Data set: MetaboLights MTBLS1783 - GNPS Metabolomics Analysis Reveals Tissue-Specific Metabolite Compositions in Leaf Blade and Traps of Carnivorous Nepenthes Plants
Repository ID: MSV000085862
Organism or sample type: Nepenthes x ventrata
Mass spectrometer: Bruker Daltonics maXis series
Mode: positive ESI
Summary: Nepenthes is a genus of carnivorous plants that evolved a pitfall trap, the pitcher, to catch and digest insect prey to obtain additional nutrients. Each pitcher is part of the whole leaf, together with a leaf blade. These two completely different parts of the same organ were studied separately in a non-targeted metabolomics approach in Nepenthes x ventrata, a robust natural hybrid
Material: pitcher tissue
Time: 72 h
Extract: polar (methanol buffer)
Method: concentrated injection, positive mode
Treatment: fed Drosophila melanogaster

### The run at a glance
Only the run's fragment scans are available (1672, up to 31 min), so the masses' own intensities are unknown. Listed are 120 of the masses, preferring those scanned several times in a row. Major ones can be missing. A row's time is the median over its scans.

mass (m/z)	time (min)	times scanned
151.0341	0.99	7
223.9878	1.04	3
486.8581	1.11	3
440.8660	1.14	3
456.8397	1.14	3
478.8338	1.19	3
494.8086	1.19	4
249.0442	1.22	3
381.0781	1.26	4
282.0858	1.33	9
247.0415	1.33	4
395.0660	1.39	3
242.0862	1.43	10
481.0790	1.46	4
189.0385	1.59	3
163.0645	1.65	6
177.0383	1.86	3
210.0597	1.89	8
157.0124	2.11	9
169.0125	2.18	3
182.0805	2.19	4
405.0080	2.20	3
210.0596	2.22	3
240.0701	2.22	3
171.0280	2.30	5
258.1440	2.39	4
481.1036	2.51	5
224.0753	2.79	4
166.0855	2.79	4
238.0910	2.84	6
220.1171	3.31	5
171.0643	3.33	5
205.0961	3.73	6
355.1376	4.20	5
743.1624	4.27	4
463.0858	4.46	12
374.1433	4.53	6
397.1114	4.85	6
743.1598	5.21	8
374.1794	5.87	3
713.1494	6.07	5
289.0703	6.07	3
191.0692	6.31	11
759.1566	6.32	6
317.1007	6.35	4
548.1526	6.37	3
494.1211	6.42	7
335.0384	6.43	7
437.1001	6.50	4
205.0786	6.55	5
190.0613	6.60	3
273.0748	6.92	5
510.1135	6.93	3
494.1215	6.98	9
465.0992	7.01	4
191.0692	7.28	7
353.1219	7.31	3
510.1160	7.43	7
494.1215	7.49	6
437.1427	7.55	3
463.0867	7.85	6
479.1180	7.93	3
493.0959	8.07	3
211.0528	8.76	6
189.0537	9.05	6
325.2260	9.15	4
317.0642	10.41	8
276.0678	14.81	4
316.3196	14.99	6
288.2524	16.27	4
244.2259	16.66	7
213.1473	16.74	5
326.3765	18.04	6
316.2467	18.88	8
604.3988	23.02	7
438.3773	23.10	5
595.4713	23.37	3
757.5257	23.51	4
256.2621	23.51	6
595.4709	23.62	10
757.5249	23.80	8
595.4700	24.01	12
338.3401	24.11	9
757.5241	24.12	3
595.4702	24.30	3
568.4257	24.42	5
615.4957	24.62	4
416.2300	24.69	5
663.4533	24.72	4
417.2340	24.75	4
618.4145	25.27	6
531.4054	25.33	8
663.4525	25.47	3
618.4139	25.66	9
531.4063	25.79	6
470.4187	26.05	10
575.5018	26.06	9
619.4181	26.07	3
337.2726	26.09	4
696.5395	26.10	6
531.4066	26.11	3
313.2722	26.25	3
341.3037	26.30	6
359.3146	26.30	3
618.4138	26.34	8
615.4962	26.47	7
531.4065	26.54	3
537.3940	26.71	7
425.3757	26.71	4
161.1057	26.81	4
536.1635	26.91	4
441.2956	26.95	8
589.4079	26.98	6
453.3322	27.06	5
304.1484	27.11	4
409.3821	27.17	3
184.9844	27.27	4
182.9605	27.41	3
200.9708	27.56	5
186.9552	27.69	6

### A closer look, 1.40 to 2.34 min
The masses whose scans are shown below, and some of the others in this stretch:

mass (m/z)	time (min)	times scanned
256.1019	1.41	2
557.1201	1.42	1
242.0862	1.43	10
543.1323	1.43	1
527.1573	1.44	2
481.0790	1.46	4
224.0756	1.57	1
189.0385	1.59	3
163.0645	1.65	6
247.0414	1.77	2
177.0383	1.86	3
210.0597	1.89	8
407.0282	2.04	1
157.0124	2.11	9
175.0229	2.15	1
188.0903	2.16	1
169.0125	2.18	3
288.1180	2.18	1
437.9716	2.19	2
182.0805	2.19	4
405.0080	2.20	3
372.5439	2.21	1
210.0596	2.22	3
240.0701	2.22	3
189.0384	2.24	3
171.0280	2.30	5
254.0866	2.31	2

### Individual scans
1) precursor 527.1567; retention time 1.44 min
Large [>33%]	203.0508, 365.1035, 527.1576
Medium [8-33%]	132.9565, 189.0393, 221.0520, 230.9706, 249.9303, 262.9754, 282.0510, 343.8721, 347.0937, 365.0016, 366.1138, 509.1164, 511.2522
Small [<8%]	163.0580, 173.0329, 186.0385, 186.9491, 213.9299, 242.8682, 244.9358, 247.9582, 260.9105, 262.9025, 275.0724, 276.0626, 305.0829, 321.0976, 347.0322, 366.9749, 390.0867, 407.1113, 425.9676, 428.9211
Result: Ion formula C18H32NaO16+; adduct and structure open. Class: Organooxygen compounds.
Annotated peaks: 527.1576: precursor; 365.1035: C12H22NaO11+; 347.0937: C12H20NaO10+; 321.0976: C16H17O7+; 305.0829: C10H18NaO9+; 282.0510: C16H10O5+•; 276.0626: C14H12O6+•; 275.0724: C9H16NaO8+; 203.0508: C6H12NaO6+; 189.0393: C7H9O6+
Ranked candidates for C18H32O16 [M+Na]+: Melezitose, OCC1OC(OC2C(O)C(CO)OC2(CO)OC2OC(CO)C(O)C(O)C2O)C(O)C(O)C1O, p=0.07; OCC1OC(OC2OC(CO)C(O)C(OC3OC(CO)C(O)C(O)C3O)C2O)C(O)C(O)C1O, p=0.04; none of these, p=0.89

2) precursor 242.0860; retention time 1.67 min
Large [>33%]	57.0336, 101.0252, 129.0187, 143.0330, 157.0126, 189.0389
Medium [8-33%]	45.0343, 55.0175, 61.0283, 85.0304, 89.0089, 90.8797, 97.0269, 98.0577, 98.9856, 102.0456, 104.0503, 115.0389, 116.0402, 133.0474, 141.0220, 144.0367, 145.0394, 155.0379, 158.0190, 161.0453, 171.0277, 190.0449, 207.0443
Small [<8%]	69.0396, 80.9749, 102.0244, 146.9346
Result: Likely formula C7H12O8 ([M+NH4]+, ion C7H16NO8+).
Annotated peaks: 189.0389: C7H9O6+; 171.0277: C7H7O5+; 157.0126: C6H5O5+; 143.0330: C6H7O4+; 129.0187: C5H5O4+; 115.0389: C5H7O3+; 61.0283: C2H5O2+; 57.0336: C3H5O+; 55.0175: C3H3O+; 45.0343: C2H5O+

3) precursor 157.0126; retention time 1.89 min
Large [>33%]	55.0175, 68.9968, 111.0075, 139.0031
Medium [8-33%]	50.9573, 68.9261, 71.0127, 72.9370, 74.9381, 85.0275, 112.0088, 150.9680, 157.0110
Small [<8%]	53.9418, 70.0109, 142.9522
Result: Likely formula C6H4O5 ([M+H]+, ion C6H5O5+).
Annotated peaks: 157.0110: precursor; 111.0075: C5H3O3+; 85.0275: C4H5O2+; 71.0127: C3H3O2+; 68.9968: C3HO2+; 55.0175: C3H3O+
Ranked candidates for C6H4O5 [M+H]+: 4-hydroxy-6-oxopyran-2-carboxylic acid, O=C(O)c1cc(O)cc(=O)o1, p=0.09; 2-hydroxy-6-oxopyran-4-carboxylic acid, O=C(O)c1cc(O)oc(=O)c1, p=0.09; 4-hydroxy-6-oxopyran-3-carboxylic acid, O=C(O)c1coc(=O)cc1O, p=0.06; none of these, p=0.76

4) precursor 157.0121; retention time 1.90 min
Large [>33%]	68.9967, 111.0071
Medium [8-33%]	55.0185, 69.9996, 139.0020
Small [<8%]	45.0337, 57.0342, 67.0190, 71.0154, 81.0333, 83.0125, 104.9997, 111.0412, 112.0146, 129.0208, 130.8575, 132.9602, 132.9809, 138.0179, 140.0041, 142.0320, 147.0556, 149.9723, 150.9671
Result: Ion formula C6H5O5+; adduct and structure open. Possibly formed in the source.
Annotated peaks: 111.0071: C5H3O3+; 83.0125: C4H3O2+; 68.9967: C3HO2+; 55.0185: C3H3O+

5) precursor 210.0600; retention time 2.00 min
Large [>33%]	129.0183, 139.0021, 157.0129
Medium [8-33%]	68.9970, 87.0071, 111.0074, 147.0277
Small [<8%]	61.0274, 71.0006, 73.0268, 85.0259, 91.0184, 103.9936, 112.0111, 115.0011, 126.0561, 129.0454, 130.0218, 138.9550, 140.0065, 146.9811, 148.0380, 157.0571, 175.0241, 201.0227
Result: [M+NH4]+, C6H8O7, OC(=O)CC(O)(CC(=O)O)C(=O)O, Citric acid [level 2].
Annotated peaks: 175.0241: C6H7O6+; 157.0129: C6H5O5+; 147.0277: C5H7O5+; 129.0183: C5H5O4+; 111.0074: C5H3O3+; 87.0071: C3H3O3+; 68.9970: C3HO2+

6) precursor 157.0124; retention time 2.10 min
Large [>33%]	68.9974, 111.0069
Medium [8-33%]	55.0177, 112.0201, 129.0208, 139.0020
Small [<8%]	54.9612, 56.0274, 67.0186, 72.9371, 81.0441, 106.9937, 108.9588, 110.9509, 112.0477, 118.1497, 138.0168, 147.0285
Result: Likely formula C6H4O5 ([M+H]+, ion C6H5O5+).
Annotated peaks: 111.0069: C5H3O3+; 68.9974: C3HO2+; 67.0186: C4H3O+; 55.0177: C3H3O+
Ranked candidates for C6H4O5 [M+H]+: 4-hydroxy-6-oxopyran-2-carboxylic acid, O=C(O)c1cc(O)cc(=O)o1, p=0.09; 2-hydroxy-6-oxopyran-4-carboxylic acid, O=C(O)c1cc(O)oc(=O)c1, p=0.09; 4-hydroxy-6-oxopyran-3-carboxylic acid, O=C(O)c1coc(=O)cc1O, p=0.06; none of these, p=0.76

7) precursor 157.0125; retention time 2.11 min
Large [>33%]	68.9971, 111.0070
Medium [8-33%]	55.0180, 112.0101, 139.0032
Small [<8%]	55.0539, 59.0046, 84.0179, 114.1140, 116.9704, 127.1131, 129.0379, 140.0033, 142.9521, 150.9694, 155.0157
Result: Likely formula C6H4O5 ([M+H]+, ion C6H5O5+).
Annotated peaks: 111.0070: C5H3O3+; 68.9971: C3HO2+; 55.0180: C3H3O+
Ranked candidates for C6H4O5 [M+H]+: 4-hydroxy-6-oxopyran-2-carboxylic acid, O=C(O)c1cc(O)cc(=O)o1, p=0.09; 2-hydroxy-6-oxopyran-4-carboxylic acid, O=C(O)c1cc(O)oc(=O)c1, p=0.09; 4-hydroxy-6-oxopyran-3-carboxylic acid, O=C(O)c1coc(=O)cc1O, p=0.06; none of these, p=0.76

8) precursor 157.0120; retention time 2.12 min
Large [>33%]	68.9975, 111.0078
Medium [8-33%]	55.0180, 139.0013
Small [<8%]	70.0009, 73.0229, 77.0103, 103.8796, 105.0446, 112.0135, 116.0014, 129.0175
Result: Likely formula C6H4O5 ([M+H]+, ion C6H5O5+).
Annotated peaks: 129.0175: C5H5O4+; 111.0078: C5H3O3+; 68.9975: C3HO2+; 55.0180: C3H3O+
Ranked candidates for C6H4O5 [M+H]+: 4-hydroxy-6-oxopyran-2-carboxylic acid, O=C(O)c1cc(O)cc(=O)o1, p=0.09; 2-hydroxy-6-oxopyran-4-carboxylic acid, O=C(O)c1cc(O)oc(=O)c1, p=0.09; 4-hydroxy-6-oxopyran-3-carboxylic acid, O=C(O)c1coc(=O)cc1O, p=0.06; none of these, p=0.76

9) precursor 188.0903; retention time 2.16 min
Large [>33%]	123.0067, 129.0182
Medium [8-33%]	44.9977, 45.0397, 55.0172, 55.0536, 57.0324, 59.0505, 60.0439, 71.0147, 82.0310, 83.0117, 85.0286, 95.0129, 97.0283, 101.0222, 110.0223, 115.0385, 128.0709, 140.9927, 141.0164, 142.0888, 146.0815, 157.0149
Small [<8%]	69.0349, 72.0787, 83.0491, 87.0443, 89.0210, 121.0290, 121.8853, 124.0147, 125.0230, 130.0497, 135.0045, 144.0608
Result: Ion formula C8H14NO4+; adduct and structure open.
Annotated peaks: 146.0815: C6H12NO3+; 130.0497: C5H8NO3+; 129.0182: C5H5O4+; 128.0709: C6H10NO2+; 125.0230: C6H5O3+; 121.0290: C7H5O2+; 115.0385: C5H7O3+; 101.0222: C4H5O3+; 97.0283: C5H5O2+; 95.0129: C5H3O2+; 87.0443: C4H7O2+; 85.0286: C4H5O2+; 83.0491: C5H7O+; 83.0117: C4H3O2+; 60.0439: C2H6NO+; 57.0324: C3H5O+; 55.0536: C4H7+; 55.0172: C3H3O+; 44.9977: CHO2+

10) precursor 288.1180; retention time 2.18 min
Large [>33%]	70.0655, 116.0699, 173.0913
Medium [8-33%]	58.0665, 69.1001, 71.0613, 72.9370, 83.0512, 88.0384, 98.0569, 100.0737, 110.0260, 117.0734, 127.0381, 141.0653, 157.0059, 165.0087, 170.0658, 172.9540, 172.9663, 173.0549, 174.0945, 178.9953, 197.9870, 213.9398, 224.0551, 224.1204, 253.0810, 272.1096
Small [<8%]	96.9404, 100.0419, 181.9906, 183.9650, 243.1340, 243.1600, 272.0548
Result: Likely formula C11H17N3O6 ([M+H]+, ion C11H18N3O6+).
Annotated peaks: 253.0810: C11H13N2O5+; 224.0551: C10H10NO5+; 173.0913: C7H13N2O3+; 173.0549: C6H9N2O4+; 170.0658: C4H12NO6+; 141.0653: C6H9N2O2+; 127.0381: C6H7O3+; 116.0699: C5H10NO2+; 88.0384: C3H6NO2+; 70.0655: C4H8N+
Ranked candidates for C11H17N3O6 [M+H]+: Asp-Gly-Pro, NC(CC(=O)O)C(=O)NCC(=O)N1CCCC1C(=O)O, p=0.38; Gly-Asp-Pro, NCC(=O)NC(CC(=O)O)C(=O)N1CCCC1C(=O)O, p=0.16; none of these, p=0.46

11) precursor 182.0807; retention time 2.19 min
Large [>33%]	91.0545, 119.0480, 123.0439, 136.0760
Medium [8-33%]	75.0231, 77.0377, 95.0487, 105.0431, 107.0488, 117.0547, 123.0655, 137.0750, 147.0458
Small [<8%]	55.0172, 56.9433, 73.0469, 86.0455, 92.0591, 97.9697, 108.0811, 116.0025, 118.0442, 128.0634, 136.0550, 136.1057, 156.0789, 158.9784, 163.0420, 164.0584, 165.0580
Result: [M+H]+ of C9H11NO3. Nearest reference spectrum Tyrosine, NC(Cc1ccc(O)cc1)C(=O)O; the fit is partial, so an isomer is as likely.
Annotated peaks: 136.0760: C8H10NO+; 123.0439: C7H7O2+; 119.0480: C8H7O+; 117.0547: C5H9O3+; 107.0488: C7H7O+; 95.0487: C6H7O+; 91.0545: C7H7+; 77.0377: C6H5+

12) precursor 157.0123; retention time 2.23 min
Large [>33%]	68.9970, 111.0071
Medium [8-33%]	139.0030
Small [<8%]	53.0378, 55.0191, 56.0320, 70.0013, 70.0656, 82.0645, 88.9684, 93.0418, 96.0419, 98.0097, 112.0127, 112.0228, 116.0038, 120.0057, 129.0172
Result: Ion formula C6H5O5+; adduct and structure open. Possibly formed in the source.
Annotated peaks: 111.0071: C5H3O3+; 68.9970: C3HO2+

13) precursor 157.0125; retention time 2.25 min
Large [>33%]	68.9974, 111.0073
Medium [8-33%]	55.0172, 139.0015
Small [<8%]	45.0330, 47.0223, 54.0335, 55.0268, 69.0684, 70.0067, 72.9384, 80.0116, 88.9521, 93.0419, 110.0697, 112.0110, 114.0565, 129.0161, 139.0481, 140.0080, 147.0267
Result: Ion formula C6H5O5+; adduct and structure open. Possibly formed in the source.
Annotated peaks: 111.0073: C5H3O3+; 68.9974: C3HO2+; 55.0172: C3H3O+

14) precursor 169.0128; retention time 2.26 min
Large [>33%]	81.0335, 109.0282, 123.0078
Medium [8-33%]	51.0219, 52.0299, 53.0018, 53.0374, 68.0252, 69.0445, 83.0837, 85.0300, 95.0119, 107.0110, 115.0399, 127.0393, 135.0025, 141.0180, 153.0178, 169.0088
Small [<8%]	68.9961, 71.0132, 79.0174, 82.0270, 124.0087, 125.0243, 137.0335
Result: Ion formula C7H5O5+; adduct and structure open.
Annotated peaks: 141.0180: C6H5O4+; 95.0119: C5H3O2+; 81.0335: C5H5O+; 79.0174: C5H3O+; 71.0132: C3H3O2+; 68.9961: C3HO2+; 53.0374: C4H5+; 53.0018: C3HO+; 51.0219: C4H3+

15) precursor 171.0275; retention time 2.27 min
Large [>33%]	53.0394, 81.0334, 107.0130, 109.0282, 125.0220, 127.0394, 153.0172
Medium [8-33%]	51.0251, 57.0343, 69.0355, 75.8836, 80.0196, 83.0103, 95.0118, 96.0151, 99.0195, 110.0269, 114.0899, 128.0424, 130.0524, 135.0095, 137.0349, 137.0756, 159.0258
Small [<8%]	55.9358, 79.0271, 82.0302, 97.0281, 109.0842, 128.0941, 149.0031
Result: Level 3: C7H6O5 | [M+H]+ | Gallic acid or isomer | O=C(O)c1cc(O)c(O)c(O)c1.
Annotated peaks: 153.0172: C7H5O4+; 127.0394: C6H7O3+; 125.0220: C6H5O3+; 109.0282: C6H5O2+; 97.0281: C5H5O2+; 81.0334: C5H5O+; 53.0394: C4H5+

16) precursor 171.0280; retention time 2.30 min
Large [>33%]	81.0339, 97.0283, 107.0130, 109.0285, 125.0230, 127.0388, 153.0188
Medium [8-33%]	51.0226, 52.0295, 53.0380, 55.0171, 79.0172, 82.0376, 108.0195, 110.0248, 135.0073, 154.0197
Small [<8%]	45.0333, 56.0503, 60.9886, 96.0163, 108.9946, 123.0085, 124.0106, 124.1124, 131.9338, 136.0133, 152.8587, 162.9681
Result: C7H6O5, [M+H]+: Gallic acid or an isomer (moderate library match). O=C(O)c1cc(O)c(O)c(O)c1.
Annotated peaks: 153.0188: C7H5O4+; 127.0388: C6H7O3+; 125.0230: C6H5O3+; 109.0285: C6H5O2+; 108.0195: C6H4O2+•; 97.0283: C5H5O2+; 81.0339: C5H5O+; 55.0171: C3H3O+; 53.0380: C4H5+

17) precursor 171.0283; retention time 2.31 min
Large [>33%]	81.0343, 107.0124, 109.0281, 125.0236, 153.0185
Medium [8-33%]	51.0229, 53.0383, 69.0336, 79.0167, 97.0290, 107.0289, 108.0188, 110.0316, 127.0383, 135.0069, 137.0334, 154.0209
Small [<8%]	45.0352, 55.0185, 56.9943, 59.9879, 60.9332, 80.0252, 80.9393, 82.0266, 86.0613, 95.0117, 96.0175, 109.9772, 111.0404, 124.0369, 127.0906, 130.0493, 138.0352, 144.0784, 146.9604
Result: Tentative: Gallic acid (C7H6O5, [M+H]+), O=C(O)c1cc(O)c(O)c(O)c1, or a close isomer.
Annotated peaks: 153.0185: C7H5O4+; 127.0383: C6H7O3+; 125.0236: C6H5O3+; 109.0281: C6H5O2+; 97.0290: C5H5O2+; 69.0336: C4H5O+; 55.0185: C3H3O+; 53.0383: C4H5+

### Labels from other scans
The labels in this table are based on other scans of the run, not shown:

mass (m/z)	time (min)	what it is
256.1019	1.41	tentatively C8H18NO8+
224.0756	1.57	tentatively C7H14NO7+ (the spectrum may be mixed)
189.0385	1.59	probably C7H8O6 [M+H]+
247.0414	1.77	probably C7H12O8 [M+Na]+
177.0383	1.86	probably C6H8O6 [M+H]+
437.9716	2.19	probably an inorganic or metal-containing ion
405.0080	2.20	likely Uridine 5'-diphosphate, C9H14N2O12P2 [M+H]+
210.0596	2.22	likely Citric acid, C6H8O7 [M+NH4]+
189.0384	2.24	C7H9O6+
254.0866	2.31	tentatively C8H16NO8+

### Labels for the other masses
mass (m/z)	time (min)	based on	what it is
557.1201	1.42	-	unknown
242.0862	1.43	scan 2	probably C7H12O8 [M+NH4]+
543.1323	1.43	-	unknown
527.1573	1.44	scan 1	C18H32NaO16+
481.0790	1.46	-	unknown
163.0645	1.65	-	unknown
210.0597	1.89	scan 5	putatively Citric acid, C6H8O7 [M+NH4]+
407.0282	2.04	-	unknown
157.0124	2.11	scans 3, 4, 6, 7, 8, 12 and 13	probably C6H4O5 [M+H]+
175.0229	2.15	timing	probably [M+H-H2O]+ of the molecule that gives 210.0596 (likely Citric acid)
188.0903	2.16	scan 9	C8H14NO4+
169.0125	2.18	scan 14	C7H5O5+
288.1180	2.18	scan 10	probably C11H17N3O6 [M+H]+
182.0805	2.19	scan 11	tentatively Tyrosine or an isomer, C9H11NO3 [M+H]+
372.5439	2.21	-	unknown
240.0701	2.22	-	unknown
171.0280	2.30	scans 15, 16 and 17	tentatively Gallic acid or an isomer, C7H6O5 [M+H]+

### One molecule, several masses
- At 2.22 min, 2 masses probably come from one molecule, likely Citric acid (C6H8O7): 210.0596 [M+NH4]+ and 175.0229 [M+H-H2O]+.